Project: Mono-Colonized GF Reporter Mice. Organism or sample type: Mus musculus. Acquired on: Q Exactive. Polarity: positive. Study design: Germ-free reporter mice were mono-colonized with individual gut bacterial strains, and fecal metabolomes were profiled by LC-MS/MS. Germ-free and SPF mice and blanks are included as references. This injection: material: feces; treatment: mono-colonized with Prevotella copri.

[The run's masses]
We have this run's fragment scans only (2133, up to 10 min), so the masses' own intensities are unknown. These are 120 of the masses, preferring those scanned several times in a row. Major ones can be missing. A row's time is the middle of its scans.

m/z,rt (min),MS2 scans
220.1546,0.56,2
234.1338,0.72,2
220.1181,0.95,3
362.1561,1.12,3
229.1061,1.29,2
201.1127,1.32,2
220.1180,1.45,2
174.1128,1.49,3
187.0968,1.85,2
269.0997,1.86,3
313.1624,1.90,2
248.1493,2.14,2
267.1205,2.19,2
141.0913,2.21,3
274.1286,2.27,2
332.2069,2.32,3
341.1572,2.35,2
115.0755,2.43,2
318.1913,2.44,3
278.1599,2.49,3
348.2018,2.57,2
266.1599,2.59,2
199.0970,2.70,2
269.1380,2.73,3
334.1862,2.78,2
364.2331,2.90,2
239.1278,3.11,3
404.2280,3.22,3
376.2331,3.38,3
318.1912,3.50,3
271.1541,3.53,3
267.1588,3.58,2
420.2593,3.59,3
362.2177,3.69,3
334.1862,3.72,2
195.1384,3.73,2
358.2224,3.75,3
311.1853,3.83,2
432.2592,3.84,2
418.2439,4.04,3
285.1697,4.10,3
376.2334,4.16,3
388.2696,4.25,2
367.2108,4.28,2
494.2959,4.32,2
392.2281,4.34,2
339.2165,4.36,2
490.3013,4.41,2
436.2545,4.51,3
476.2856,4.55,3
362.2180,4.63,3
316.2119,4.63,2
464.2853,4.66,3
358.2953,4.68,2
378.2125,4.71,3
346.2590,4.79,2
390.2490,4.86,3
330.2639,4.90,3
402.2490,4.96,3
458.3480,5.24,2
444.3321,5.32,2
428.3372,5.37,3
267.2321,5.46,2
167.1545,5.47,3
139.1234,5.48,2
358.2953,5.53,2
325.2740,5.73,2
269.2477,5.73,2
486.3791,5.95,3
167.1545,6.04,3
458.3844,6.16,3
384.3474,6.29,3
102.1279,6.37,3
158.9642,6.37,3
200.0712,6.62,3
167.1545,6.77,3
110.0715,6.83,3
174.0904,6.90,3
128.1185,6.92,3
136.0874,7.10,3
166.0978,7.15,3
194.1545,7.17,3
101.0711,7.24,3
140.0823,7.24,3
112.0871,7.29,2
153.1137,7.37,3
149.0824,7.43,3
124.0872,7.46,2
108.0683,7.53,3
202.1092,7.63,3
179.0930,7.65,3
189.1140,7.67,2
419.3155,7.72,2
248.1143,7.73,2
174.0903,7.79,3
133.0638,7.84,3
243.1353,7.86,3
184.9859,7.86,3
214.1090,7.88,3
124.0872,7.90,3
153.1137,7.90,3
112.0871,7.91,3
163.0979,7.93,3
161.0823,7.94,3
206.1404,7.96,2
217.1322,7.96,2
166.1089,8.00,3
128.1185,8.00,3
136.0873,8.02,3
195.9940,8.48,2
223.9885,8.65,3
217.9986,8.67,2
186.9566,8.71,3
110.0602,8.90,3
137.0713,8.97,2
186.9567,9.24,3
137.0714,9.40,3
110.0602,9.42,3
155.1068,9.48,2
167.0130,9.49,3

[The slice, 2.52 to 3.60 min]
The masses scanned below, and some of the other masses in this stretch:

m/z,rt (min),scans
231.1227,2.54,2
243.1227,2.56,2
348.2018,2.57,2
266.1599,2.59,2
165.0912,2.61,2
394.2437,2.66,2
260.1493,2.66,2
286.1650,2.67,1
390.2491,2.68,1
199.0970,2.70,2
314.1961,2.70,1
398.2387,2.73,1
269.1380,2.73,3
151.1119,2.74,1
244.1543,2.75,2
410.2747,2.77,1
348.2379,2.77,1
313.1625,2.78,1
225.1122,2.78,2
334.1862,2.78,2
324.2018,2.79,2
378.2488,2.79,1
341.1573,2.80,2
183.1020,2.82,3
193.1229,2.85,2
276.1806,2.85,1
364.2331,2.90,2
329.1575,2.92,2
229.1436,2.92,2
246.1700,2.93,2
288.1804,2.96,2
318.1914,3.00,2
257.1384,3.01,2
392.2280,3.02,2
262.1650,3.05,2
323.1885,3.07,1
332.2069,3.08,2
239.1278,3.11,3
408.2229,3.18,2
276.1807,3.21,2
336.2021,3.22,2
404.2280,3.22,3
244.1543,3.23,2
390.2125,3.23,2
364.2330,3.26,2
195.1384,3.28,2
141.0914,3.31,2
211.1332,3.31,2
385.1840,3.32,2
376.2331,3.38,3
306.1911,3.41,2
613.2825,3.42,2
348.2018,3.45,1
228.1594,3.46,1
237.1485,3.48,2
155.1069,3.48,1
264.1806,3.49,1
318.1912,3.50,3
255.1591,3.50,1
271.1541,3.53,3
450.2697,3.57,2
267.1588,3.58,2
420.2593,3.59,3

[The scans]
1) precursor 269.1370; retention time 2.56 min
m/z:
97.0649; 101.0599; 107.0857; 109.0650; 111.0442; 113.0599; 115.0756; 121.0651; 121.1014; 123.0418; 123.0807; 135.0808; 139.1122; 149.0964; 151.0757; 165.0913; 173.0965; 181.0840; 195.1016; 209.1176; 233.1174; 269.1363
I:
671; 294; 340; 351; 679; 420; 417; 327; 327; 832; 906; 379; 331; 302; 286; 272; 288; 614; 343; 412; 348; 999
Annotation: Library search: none. Ranked ion formulas (unconfirmed): C12H22NaO5+ 0.11. Small ions: 149.0964 C10H13O+, 139.1122 C9H15O+, 135.0808 C9H11O+, 121.0651 C8H9O+, 115.0756 C6H11O2+, 113.0599 C6H9O2+, 111.0442 C6H7O2+, 109.0650 C7H9O+, 107.0857 C8H11+, 101.0599 C5H9O2+, 97.0649 C6H9O+.

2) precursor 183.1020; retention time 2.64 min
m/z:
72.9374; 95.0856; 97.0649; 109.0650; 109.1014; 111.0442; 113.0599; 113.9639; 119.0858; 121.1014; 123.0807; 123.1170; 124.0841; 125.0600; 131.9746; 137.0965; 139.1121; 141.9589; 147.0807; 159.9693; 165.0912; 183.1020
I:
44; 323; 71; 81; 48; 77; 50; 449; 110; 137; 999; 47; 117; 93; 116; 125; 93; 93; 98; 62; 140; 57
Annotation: Ion C10H15O3+, likely [M+H]+ of C10H14O3; structure open. Estimated probability 0.79.
Peaks:
  183.1020 = C10H15O3+ (precursor)
  165.0912 = C10H13O2+ (H2O lost)
  147.0807 = C10H11O+ (2 H2O lost)
  139.1121 = C9H15O+ (CO2 lost)
  125.0600 = C7H9O2+ (C3H6O lost)
  119.0858 = C9H11+ (CH2O2 + H2O lost)
  113.0599 = C6H9O2+ (C4H6O lost)
  111.0442 = C6H7O2+ (C4H8O lost)
  109.1014 = C8H13+ (C2H2O3 lost)
  109.0650 = C7H9O+ (C3H6O2 lost)
  97.0649 = C6H9O+ (C4H6O2 lost)
  95.0856 = C7H11+ (C3H4O3 lost)

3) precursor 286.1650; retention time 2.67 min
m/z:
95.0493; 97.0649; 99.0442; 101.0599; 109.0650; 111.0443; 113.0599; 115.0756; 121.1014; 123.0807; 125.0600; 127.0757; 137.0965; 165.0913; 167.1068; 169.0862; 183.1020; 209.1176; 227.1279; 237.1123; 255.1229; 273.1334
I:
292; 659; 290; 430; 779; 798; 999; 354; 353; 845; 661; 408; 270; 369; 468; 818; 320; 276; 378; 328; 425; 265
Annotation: Ion formula probably C14H24NO5+. This ion alone may not settle the call. Estimated probability 0.89.
Peaks:
  255.1229 = C13H19O5+ (CH5N lost)
  237.1123 = C13H17O4+
  227.1279 = C12H19O4+ (C2H5NO lost)
  209.1176 = C12H17O3+ (C2H7NO2 lost)
  183.1020 = C10H15O3+ (C4H9NO2 lost)
  169.0862 = C9H13O3+ (C5H11NO2 lost)
  167.1068 = C10H15O2+ (C4H9NO3 lost)
  165.0913 = C10H13O2+ (C4H11NO3 lost)
  127.0757 = C7H11O2+ (C7H13NO3 lost)
  125.0600 = C7H9O2+ (C7H15NO3 lost)
  115.0756 = C6H11O2+ (C8H13NO3 lost)
  113.0599 = C6H9O2+ (C8H15NO3 lost)
  111.0443 = C6H7O2+ (C8H17NO3 lost)
  109.0650 = C7H9O+ (C7H15NO4 lost)
  101.0599 = C5H9O2+ (C9H15NO3 lost)
  99.0442 = C5H7O2+ (C9H17NO3 lost)
  97.0649 = C6H9O+ (C8H15NO4 lost)
  95.0493 = C6H7O+ (C8H17NO4 lost)

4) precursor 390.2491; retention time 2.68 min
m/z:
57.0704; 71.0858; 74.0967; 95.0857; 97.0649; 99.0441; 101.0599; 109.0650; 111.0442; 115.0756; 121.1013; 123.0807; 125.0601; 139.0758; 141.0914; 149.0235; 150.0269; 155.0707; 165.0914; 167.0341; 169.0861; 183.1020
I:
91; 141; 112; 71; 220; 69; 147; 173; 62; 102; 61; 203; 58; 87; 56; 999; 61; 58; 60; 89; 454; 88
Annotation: Ion formula probably C19H36NO7+. A better scan would help confirm this. Estimated probability 0.80.
Peaks:
  183.1020 = C10H15O3+
  169.0861 = C9H13O3+
  167.0341 = C8H7O4+
  165.0914 = C10H13O2+
  155.0707 = C8H11O3+
  149.0235 = C8H5O3+
  141.0914 = C8H13O2+
  139.0758 = C8H11O2+
  125.0601 = C7H9O2+
  115.0756 = C6H11O2+
  111.0442 = C6H7O2+
  109.0650 = C7H9O+
  101.0599 = C5H9O2+
  99.0441 = C5H7O2+
  97.0649 = C6H9O+
  95.0857 = C7H11+
  71.0858 = C5H11+
  57.0704 = C4H9+

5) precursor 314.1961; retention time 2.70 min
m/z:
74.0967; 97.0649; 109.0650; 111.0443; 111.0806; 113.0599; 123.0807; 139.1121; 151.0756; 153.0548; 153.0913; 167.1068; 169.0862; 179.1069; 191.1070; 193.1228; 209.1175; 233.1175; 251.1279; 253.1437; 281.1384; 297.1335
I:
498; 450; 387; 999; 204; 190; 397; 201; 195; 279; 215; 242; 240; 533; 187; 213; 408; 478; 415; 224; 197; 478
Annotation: Ion formula probably C16H28NO5+. Estimated probability 0.75.
Peaks:
  253.1437 = C14H21O4+ (C2H7NO lost)
  251.1279 = C14H19O4+
  233.1175 = C14H17O3+
  209.1175 = C12H17O3+ (C4H11NO2 lost)
  193.1228 = C12H17O2+ (C4H11NO3 lost)
  179.1069 = C11H15O2+ (C5H13NO3 lost)
  169.0862 = C9H13O3+ (C7H15NO2 lost)
  167.1068 = C10H15O2+ (C6H13NO3 lost)
  153.0913 = C9H13O2+ (C7H15NO3 lost)
  153.0548 = C8H9O3+ (C8H19NO2 lost)
  151.0756 = C9H11O2+ (C7H17NO3 lost)
  139.1121 = C9H15O+ (C7H13NO4 lost)
  113.0599 = C6H9O2+
  111.0806 = C7H11O+
  111.0443 = C6H7O2+
  109.0650 = C7H9O+
  97.0649 = C6H9O+

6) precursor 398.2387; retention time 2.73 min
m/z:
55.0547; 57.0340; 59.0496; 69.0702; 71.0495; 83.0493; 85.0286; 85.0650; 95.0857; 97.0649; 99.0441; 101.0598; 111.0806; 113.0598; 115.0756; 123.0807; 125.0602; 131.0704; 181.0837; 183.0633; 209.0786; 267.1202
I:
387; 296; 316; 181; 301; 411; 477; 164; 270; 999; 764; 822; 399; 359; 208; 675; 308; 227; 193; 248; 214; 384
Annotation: Ion C17H36NO9+, likely [M+NH4]+ of C17H32O9; structure open. Estimated probability 0.75.
Peaks:
  131.0704 = C6H11O3+
  125.0602 = C7H9O2+
  115.0756 = C6H11O2+
  113.0598 = C6H9O2+
  111.0806 = C7H11O+
  101.0598 = C5H9O2+
  99.0441 = C5H7O2+
  97.0649 = C6H9O+
  95.0857 = C7H11+
  85.0650 = C5H9O+
  85.0286 = C4H5O2+
  83.0493 = C5H7O+
  71.0495 = C4H7O+
  69.0702 = C5H9+
  59.0496 = C3H7O+
  57.0340 = C3H5O+
  55.0547 = C4H7+

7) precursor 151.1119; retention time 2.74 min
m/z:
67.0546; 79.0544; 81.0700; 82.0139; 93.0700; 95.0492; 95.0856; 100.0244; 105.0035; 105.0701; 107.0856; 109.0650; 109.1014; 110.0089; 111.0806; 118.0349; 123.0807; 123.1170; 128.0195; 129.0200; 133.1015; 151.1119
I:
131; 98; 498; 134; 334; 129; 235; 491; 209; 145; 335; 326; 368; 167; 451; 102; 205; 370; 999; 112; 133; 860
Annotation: Composition C10H15O+; not identified further. Estimated probability 0.94.
Peaks:
  151.1119 = C10H15O+ (precursor)
  133.1015 = C10H13+ (H2O lost)
  123.1170 = C9H15+ (CO lost)
  111.0806 = C7H11O+ (C3H4 lost)
  109.1014 = C8H13+ (C2H2O lost)
  109.0650 = C7H9O+ (C3H6 lost)
  107.0856 = C8H11+ (C2H4O lost)
  105.0701 = C8H9+ (C2H6O lost)
  95.0856 = C7H11+ (C3H4O lost)
  95.0492 = C6H7O+ (C4H8 lost)
  93.0700 = C7H9+ (C3H6O lost)
  81.0700 = C6H9+ (C4H6O lost)
  79.0544 = C6H7+ (C4H8O lost)
  67.0546 = C5H7+ (C5H8O lost)

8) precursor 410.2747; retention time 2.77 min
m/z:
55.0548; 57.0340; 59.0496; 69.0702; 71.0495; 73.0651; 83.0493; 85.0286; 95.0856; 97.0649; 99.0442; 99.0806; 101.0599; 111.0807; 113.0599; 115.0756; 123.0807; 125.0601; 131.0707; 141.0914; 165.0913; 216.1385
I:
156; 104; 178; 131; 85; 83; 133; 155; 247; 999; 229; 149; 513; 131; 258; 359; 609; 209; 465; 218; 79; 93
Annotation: Ion C19H40NO8+, likely [M+NH4]+ of C19H36O8; structure open. Estimated probability 0.82.
Peaks:
  216.1385 = C14H18NO+
  165.0913 = C10H13O2+
  141.0914 = C8H13O2+
  131.0707 = C6H11O3+
  125.0601 = C7H9O2+
  115.0756 = C6H11O2+
  113.0599 = C6H9O2+
  111.0807 = C7H11O+
  101.0599 = C5H9O2+
  99.0806 = C6H11O+
  99.0442 = C5H7O2+
  97.0649 = C6H9O+
  95.0856 = C7H11+
  85.0286 = C4H5O2+
  83.0493 = C5H7O+
  73.0651 = C4H9O+
  71.0495 = C4H7O+
  69.0702 = C5H9+
  59.0496 = C3H7O+
  57.0340 = C3H5O+
  55.0548 = C4H7+

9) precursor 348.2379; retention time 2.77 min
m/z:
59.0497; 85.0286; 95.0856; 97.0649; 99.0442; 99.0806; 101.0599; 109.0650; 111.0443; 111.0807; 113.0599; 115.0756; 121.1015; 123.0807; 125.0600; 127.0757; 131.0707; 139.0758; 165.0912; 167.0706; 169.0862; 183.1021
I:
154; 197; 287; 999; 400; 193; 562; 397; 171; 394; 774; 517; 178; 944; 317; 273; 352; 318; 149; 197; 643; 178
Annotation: Ion C17H34NO6+, likely [M+NH4]+ of C17H30O6; structure open. Estimated probability 0.79.
Peaks:
  183.1021 = C10H15O3+
  169.0862 = C9H13O3+
  167.0706 = C9H11O3+
  165.0912 = C10H13O2+
  139.0758 = C8H11O2+
  131.0707 = C6H11O3+
  127.0757 = C7H11O2+
  125.0600 = C7H9O2+
  115.0756 = C6H11O2+
  113.0599 = C6H9O2+
  111.0807 = C7H11O+
  111.0443 = C6H7O2+
  109.0650 = C7H9O+
  101.0599 = C5H9O2+
  99.0806 = C6H11O+
  99.0442 = C5H7O2+
  97.0649 = C6H9O+
  95.0856 = C7H11+
  85.0286 = C4H5O2+
  59.0497 = C3H7O+

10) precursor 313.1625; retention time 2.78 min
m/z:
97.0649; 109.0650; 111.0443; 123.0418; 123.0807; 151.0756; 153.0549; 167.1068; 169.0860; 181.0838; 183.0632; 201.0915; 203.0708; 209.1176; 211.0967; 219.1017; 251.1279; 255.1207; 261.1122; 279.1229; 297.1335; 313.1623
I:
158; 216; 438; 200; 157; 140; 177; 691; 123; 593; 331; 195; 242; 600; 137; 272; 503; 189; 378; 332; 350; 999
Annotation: Ion formula probably C14H26NaO6+. Estimated probability 0.61.
Peaks:
  313.1623 = C14H26NaO6+ (precursor)
  255.1207 = C11H20NaO5+ (C3H6O lost)
  211.0967 = C11H15O4+
  209.1176 = C12H17O3+
  183.0632 = C7H12NaO4+ (C7H14O2 lost)
  181.0838 = C8H14NaO3+ (C6H12O3 lost)
  169.0860 = C9H13O3+
  167.1068 = C10H15O2+
  153.0549 = C8H9O3+
  151.0756 = C9H11O2+
  123.0418 = C5H8NaO2+ (C9H18O4 lost)
  111.0443 = C6H7O2+
  109.0650 = C7H9O+
  97.0649 = C6H9O+

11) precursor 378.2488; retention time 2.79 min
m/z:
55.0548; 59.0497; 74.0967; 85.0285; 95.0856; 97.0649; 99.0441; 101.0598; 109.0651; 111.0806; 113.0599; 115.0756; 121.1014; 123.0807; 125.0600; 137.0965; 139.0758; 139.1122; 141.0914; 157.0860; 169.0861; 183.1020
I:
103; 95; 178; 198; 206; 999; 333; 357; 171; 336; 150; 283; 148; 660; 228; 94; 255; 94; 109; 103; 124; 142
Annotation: Ion C18H36NO7+, likely [M+NH4]+ of C18H32O7; structure open. Estimated probability 0.77.
Peaks:
  183.1020 = C10H15O3+
  169.0861 = C9H13O3+
  157.0860 = C8H13O3+
  141.0914 = C8H13O2+
  139.1122 = C9H15O+
  139.0758 = C8H11O2+
  125.0600 = C7H9O2+
  115.0756 = C6H11O2+
  113.0599 = C6H9O2+
  111.0806 = C7H11O+
  109.0651 = C7H9O+
  101.0598 = C5H9O2+
  99.0441 = C5H7O2+
  97.0649 = C6H9O+
  95.0856 = C7H11+
  85.0285 = C4H5O2+
  59.0497 = C3H7O+
  55.0548 = C4H7+

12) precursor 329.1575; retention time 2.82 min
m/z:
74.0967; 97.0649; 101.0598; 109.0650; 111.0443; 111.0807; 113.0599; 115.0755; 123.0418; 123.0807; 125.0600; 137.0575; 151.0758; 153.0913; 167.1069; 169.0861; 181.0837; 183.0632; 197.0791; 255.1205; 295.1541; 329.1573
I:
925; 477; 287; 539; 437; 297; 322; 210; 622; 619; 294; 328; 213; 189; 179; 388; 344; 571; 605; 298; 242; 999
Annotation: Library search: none. No confident formula. Small ions: 125.0600 C7H9O2+, 115.0755 C6H11O2+, 113.0599 C6H9O2+, 111.0807 C7H11O+, 111.0443 C6H7O2+, 109.0650 C7H9O+, 101.0598 C5H9O2+, 97.0649 C6H9O+, 74.0967 C4H12N+.

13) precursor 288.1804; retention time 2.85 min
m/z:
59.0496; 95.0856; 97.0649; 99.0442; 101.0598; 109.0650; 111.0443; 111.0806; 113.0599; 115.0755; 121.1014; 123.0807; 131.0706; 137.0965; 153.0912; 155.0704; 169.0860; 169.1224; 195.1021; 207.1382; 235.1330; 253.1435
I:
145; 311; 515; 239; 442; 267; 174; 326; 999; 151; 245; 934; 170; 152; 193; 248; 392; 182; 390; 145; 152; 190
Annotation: Ion C14H26NO5+, likely [M+NH4]+ of C14H22O5; structure open. Estimated probability 0.78.
Peaks:
  253.1435 = C14H21O4+ (H2O + NH3 lost)
  235.1330 = C14H19O3+ (2 H2O + NH3 lost)
  207.1382 = C13H19O2+
  195.1021 = C11H15O3+
  169.1224 = C10H17O2+ (C4H9NO3 lost)
  169.0860 = C9H13O3+ (C5H13NO2 lost)
  155.0704 = C8H11O3+ (C6H15NO2 lost)
  153.0912 = C9H13O2+ (C5H13NO3 lost)
  131.0706 = C6H11O3+ (C8H15NO2 lost)
  115.0755 = C6H11O2+ (C8H15NO3 lost)
  113.0599 = C6H9O2+ (C8H17NO3 lost)
  111.0806 = C7H11O+ (C7H15NO4 lost)
  111.0443 = C6H7O2+ (C8H19NO3 lost)
  109.0650 = C7H9O+ (C7H17NO4 lost)
  101.0598 = C5H9O2+ (C9H17NO3 lost)
  99.0442 = C5H7O2+ (C9H19NO3 lost)
  97.0649 = C6H9O+ (C8H17NO4 lost)
  95.0856 = C7H11+ (C7H15NO5 lost)
  59.0496 = C3H7O+

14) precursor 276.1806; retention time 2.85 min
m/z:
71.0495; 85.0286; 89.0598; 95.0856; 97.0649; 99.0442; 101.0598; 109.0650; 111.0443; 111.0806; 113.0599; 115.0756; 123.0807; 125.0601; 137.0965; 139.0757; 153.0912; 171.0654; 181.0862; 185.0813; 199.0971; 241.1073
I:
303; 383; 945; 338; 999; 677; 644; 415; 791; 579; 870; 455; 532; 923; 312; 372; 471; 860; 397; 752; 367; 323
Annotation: Ion C13H26NO5+, likely [M+NH4]+ of C13H22O5; structure open. Estimated probability 0.82.
Peaks:
  199.0971 = C10H15O4+
  181.0862 = C10H13O3+
  139.0757 = C8H11O2+
  125.0601 = C7H9O2+
  115.0756 = C6H11O2+ (C7H15NO3 lost)
  113.0599 = C6H9O2+ (C7H17NO3 lost)
  111.0806 = C7H11O+ (C6H15NO4 lost)
  111.0443 = C6H7O2+
  109.0650 = C7H9O+
  101.0598 = C5H9O2+ (C8H17NO3 lost)
  99.0442 = C5H7O2+ (C8H19NO3 lost)
  97.0649 = C6H9O+ (C7H17NO4 lost)
  95.0856 = C7H11+ (C6H15NO5 lost)
  89.0598 = C4H9O2+ (C9H17NO3 lost)
  85.0286 = C4H5O2+ (C9H21NO3 lost)
  71.0495 = C4H7O+

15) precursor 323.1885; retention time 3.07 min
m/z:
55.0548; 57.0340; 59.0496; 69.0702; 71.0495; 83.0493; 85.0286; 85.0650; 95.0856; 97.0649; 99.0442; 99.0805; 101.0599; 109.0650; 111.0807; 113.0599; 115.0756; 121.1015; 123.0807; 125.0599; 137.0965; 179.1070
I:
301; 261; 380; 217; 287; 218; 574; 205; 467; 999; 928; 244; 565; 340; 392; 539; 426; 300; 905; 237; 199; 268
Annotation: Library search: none. Ranked ion formulas (unconfirmed): C15H31O5S+ 0.18; C17H28N2O2P+ 0.09. Small ions: 115.0756 C6H11O2+, 113.0599 C6H9O2+, 111.0807 C7H11O+, 109.0650 C7H9O+, 101.0599 C5H9O2+, 99.0805 C6H11O+, 99.0442 C5H7O2+, 97.0649 C6H9O+, 95.0856 C7H11+, 85.0650 C5H9O+, 85.0286 C4H5O2+, 83.0493 C5H7O+, 71.0495 C4H7O+, 69.0702 C5H9+, 59.0496 C3H7O+, 57.0340 C3H5O+, 55.0548 C4H7+.

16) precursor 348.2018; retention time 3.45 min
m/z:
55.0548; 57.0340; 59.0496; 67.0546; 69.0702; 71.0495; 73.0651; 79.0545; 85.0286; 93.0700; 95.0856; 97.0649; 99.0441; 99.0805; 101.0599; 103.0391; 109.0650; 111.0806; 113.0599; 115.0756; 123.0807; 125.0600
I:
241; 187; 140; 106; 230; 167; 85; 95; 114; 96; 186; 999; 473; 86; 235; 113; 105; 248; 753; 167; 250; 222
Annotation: Ion C16H30NO7+, likely [M+NH4]+ of C16H26O7; structure open. Estimated probability 0.94.
Peaks:
  125.0600 = C7H9O2+
  115.0756 = C6H11O2+
  113.0599 = C6H9O2+
  111.0806 = C7H11O+
  109.0650 = C7H9O+
  103.0391 = C4H7O3+
  101.0599 = C5H9O2+
  99.0805 = C6H11O+
  99.0441 = C5H7O2+
  97.0649 = C6H9O+
  95.0856 = C7H11+
  93.0700 = C7H9+
  85.0286 = C4H5O2+
  79.0545 = C6H7+
  73.0651 = C4H9O+
  71.0495 = C4H7O+
  69.0702 = C5H9+
  67.0546 = C5H7+
  59.0496 = C3H7O+
  57.0340 = C3H5O+
  55.0548 = C4H7+

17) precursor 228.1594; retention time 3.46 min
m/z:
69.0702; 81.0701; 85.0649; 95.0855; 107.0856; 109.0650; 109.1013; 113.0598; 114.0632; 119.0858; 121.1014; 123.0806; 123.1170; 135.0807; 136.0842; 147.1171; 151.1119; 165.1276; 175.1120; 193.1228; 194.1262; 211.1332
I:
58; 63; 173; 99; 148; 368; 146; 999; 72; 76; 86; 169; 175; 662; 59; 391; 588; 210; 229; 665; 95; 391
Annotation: Composition C12H22NO3+; not identified further. Estimated probability 1.00.
Peaks:
  211.1332 = C12H19O3+ (NH3 lost)
  193.1228 = C12H17O2+ (H2O + NH3 lost)
  175.1120 = C12H15O+ (2 H2O + NH3 lost)
  165.1276 = C11H17O+ (CH5NO2 lost)
  151.1119 = C10H15O+ (C2H7NO2 lost)
  147.1171 = C11H15+
  135.0807 = C9H11O+
  123.1170 = C9H15+ (C3H7NO3 lost)
  119.0858 = C9H11+
  113.0598 = C6H9O2+ (C6H13NO lost)
  109.1013 = C8H13+ (C4H9NO3 lost)
  109.0650 = C7H9O+ (C5H13NO2 lost)
  107.0856 = C8H11+ (C4H11NO3 lost)
  95.0855 = C7H11+ (C5H11NO3 lost)
  85.0649 = C5H9O+ (C7H13NO2 lost)
  81.0701 = C6H9+ (C6H13NO3 lost)
  69.0702 = C5H9+ (C7H13NO3 lost)

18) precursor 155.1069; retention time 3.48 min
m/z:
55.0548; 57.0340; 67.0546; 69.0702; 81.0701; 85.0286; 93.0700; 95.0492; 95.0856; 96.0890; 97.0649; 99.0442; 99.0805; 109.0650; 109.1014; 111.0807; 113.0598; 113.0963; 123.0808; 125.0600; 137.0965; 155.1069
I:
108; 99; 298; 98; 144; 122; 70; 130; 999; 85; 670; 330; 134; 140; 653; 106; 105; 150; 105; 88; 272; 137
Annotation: Composition C9H15O2+; not identified further. Possibly formed in the source. Estimated probability 1.00.
Peaks:
  155.1069 = C9H15O2+ (precursor)
  125.0600 = C7H9O2+ (C2H6 lost)
  113.0963 = C7H13O+ (C2H2O lost)
  113.0598 = C6H9O2+ (C3H6 lost)
  111.0807 = C7H11O+ (C2H4O lost)
  109.1014 = C8H13+ (CH2O2 lost)
  109.0650 = C7H9O+ (C2H6O lost)
  99.0805 = C6H11O+ (C3H4O lost)
  99.0442 = C5H7O2+ (C4H8 lost)
  97.0649 = C6H9O+ (C3H6O lost)
  95.0856 = C7H11+ (C2H4O2 lost)
  95.0492 = C6H7O+ (C3H8O lost)
  93.0700 = C7H9+ (C2H6O2 lost)
  85.0286 = C4H5O2+ (C5H10 lost)
  81.0701 = C6H9+ (C3H6O2 lost)
  69.0702 = C5H9+ (C4H6O2 lost)
  67.0546 = C5H7+ (C4H8O2 lost)
  57.0340 = C3H5O+ (C6H10O lost)
  55.0548 = C4H7+ (C5H8O2 lost)

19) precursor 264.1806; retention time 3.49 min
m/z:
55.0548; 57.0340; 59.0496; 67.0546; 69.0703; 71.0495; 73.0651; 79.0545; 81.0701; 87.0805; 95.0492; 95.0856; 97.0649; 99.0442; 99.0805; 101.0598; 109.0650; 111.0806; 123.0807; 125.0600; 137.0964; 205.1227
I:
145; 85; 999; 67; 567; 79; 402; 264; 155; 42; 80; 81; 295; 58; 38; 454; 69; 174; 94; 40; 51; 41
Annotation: Ion C12H26NO5+, likely [M+NH4]+ of C12H22O5; structure open. Estimated probability 0.98.
Peaks:
  125.0600 = C7H9O2+
  111.0806 = C7H11O+
  109.0650 = C7H9O+
  101.0598 = C5H9O2+ (C7H17NO3 lost)
  99.0442 = C5H7O2+
  97.0649 = C6H9O+
  95.0856 = C7H11+
  95.0492 = C6H7O+
  87.0805 = C5H11O+ (C7H15NO4 lost)
  81.0701 = C6H9+
  79.0545 = C6H7+
  73.0651 = C4H9O+ (C8H17NO4 lost)
  71.0495 = C4H7O+ (C8H19NO4 lost)
  69.0703 = C5H9+ (C7H17NO5 lost)
  67.0546 = C5H7+
  59.0496 = C3H7O+
  57.0340 = C3H5O+
  55.0548 = C4H7+

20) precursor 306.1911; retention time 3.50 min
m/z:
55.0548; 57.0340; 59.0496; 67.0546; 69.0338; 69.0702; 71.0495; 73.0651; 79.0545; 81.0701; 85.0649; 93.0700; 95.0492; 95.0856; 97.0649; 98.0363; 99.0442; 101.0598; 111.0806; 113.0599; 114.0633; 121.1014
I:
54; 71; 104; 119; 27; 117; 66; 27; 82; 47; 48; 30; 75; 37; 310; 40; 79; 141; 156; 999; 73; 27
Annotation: Ion C14H28NO6+, likely [M+NH4]+ of C14H24O6; structure open. Estimated probability 0.97.
Peaks:
  113.0599 = C6H9O2+ (C8H19NO4 lost)
  111.0806 = C7H11O+ (C7H17NO5 lost)
  101.0598 = C5H9O2+
  99.0442 = C5H7O2+
  97.0649 = C6H9O+
  95.0492 = C6H7O+
  85.0649 = C5H9O+
  81.0701 = C6H9+
  79.0545 = C6H7+
  71.0495 = C4H7O+
  69.0702 = C5H9+
  67.0546 = C5H7+
  59.0496 = C3H7O+
  57.0340 = C3H5O+
  55.0548 = C4H7+

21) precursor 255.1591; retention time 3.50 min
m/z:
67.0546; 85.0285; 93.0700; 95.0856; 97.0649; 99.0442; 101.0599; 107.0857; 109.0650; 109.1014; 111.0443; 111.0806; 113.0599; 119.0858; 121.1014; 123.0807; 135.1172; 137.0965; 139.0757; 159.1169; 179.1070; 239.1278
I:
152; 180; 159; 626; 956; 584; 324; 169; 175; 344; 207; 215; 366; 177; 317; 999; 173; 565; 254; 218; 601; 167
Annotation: Composition C14H23O4+; not identified further. Estimated probability 0.97.
Peaks:
  239.1278 = C13H19O4+ (CH4 lost)
  179.1070 = C11H15O2+ (C3H8O2 lost)
  159.1169 = C12H15+
  139.0757 = C8H11O2+ (C6H12O2 lost)
  135.1172 = C10H15+ (C4H8O4 lost)
  119.0858 = C9H11+ (C5H12O4 lost)
  113.0599 = C6H9O2+ (C8H14O2 lost)
  111.0806 = C7H11O+ (C7H12O3 lost)
  111.0443 = C6H7O2+ (C8H16O2 lost)
  109.1014 = C8H13+ (C6H10O4 lost)
  109.0650 = C7H9O+ (C7H14O3 lost)
  107.0857 = C8H11+ (C6H12O4 lost)
  101.0599 = C5H9O2+ (C9H14O2 lost)
  99.0442 = C5H7O2+ (C9H16O2 lost)
  97.0649 = C6H9O+ (C8H14O3 lost)
  95.0856 = C7H11+ (C7H12O4 lost)
  93.0700 = C7H9+ (C7H14O4 lost)
  85.0285 = C4H5O2+ (C10H18O2 lost)
  67.0546 = C5H7+ (C9H16O4 lost)

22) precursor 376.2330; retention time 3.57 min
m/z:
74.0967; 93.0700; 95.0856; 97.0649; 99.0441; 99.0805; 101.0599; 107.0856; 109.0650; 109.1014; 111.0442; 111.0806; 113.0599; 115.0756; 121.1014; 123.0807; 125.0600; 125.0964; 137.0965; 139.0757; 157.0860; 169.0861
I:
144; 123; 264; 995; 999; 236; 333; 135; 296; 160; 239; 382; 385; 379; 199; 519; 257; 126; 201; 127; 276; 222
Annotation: Ion C18H34NO7+, likely [M+NH4]+ of C18H30O7; structure open. Estimated probability 0.95.
Peaks:
  169.0861 = C9H13O3+
  157.0860 = C8H13O3+
  139.0757 = C8H11O2+
  125.0964 = C8H13O+
  125.0600 = C7H9O2+
  115.0756 = C6H11O2+
  113.0599 = C6H9O2+
  111.0806 = C7H11O+
  111.0442 = C6H7O2+
  109.1014 = C8H13+
  109.0650 = C7H9O+
  107.0856 = C8H11+
  101.0599 = C5H9O2+
  99.0805 = C6H11O+
  99.0441 = C5H7O2+
  97.0649 = C6H9O+
  95.0856 = C7H11+
  93.0700 = C7H9+

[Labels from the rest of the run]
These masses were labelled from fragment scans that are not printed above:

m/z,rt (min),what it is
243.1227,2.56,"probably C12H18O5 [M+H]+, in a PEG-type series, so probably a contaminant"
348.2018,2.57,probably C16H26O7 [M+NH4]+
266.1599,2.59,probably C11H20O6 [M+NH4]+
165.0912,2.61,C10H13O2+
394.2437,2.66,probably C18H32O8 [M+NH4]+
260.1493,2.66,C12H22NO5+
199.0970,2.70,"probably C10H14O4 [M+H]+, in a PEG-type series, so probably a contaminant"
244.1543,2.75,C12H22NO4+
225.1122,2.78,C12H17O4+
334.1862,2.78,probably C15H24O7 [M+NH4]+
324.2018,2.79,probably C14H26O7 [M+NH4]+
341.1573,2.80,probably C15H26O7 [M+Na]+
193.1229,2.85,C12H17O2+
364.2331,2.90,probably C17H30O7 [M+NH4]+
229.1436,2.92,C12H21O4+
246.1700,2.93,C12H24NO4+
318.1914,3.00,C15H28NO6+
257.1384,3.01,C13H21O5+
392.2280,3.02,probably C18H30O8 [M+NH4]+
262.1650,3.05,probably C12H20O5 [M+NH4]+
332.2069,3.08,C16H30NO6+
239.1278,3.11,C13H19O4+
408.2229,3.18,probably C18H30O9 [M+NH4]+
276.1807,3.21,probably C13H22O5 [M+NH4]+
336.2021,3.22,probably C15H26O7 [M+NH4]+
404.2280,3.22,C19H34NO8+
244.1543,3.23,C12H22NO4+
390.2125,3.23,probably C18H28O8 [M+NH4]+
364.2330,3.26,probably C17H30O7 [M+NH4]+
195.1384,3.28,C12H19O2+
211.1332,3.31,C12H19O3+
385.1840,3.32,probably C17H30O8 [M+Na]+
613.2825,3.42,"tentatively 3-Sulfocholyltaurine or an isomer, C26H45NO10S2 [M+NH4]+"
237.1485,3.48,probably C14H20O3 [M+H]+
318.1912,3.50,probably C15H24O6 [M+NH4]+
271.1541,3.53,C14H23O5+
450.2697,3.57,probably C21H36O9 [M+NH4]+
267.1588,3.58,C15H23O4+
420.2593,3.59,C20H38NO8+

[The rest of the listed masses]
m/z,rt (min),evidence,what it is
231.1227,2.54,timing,probably [M+H-H2O]+ of the molecule that gives 266.1599 (C11H20O6)
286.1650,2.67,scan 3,tentatively C14H24NO5+
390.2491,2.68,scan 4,tentatively C19H36NO7+
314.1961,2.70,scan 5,tentatively C16H28NO5+
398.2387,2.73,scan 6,probably C17H32O9 [M+NH4]+
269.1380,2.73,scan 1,no label
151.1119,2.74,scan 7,C10H15O+
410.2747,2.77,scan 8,probably C19H36O8 [M+NH4]+
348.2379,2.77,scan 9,probably C17H30O6 [M+NH4]+
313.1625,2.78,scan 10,tentatively C14H26NaO6+
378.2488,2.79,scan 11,probably C18H32O7 [M+NH4]+
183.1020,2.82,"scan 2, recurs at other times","probably C10H14O3 [M+H]+ (perhaps background, or a peak's tail)"
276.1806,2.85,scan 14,probably C13H22O5 [M+NH4]+
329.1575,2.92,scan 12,no label
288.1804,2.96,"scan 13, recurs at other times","probably C14H22O5 [M+NH4]+ (perhaps background, or a peak's tail)"
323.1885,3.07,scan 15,no label
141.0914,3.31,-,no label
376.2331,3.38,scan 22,probably C18H30O7 [M+NH4]+
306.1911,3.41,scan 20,probably C14H24O6 [M+NH4]+
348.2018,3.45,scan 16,probably C16H26O7 [M+NH4]+
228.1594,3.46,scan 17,C12H22NO3+
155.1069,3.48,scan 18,C9H15O2+
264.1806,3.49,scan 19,probably C12H22O5 [M+NH4]+
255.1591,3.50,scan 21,C14H23O4+

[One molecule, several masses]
- At 2.59 min, 2 masses probably come from one molecule, C11H20O6: 266.1599 [M+NH4]+ and 231.1227 [M+H-H2O]+.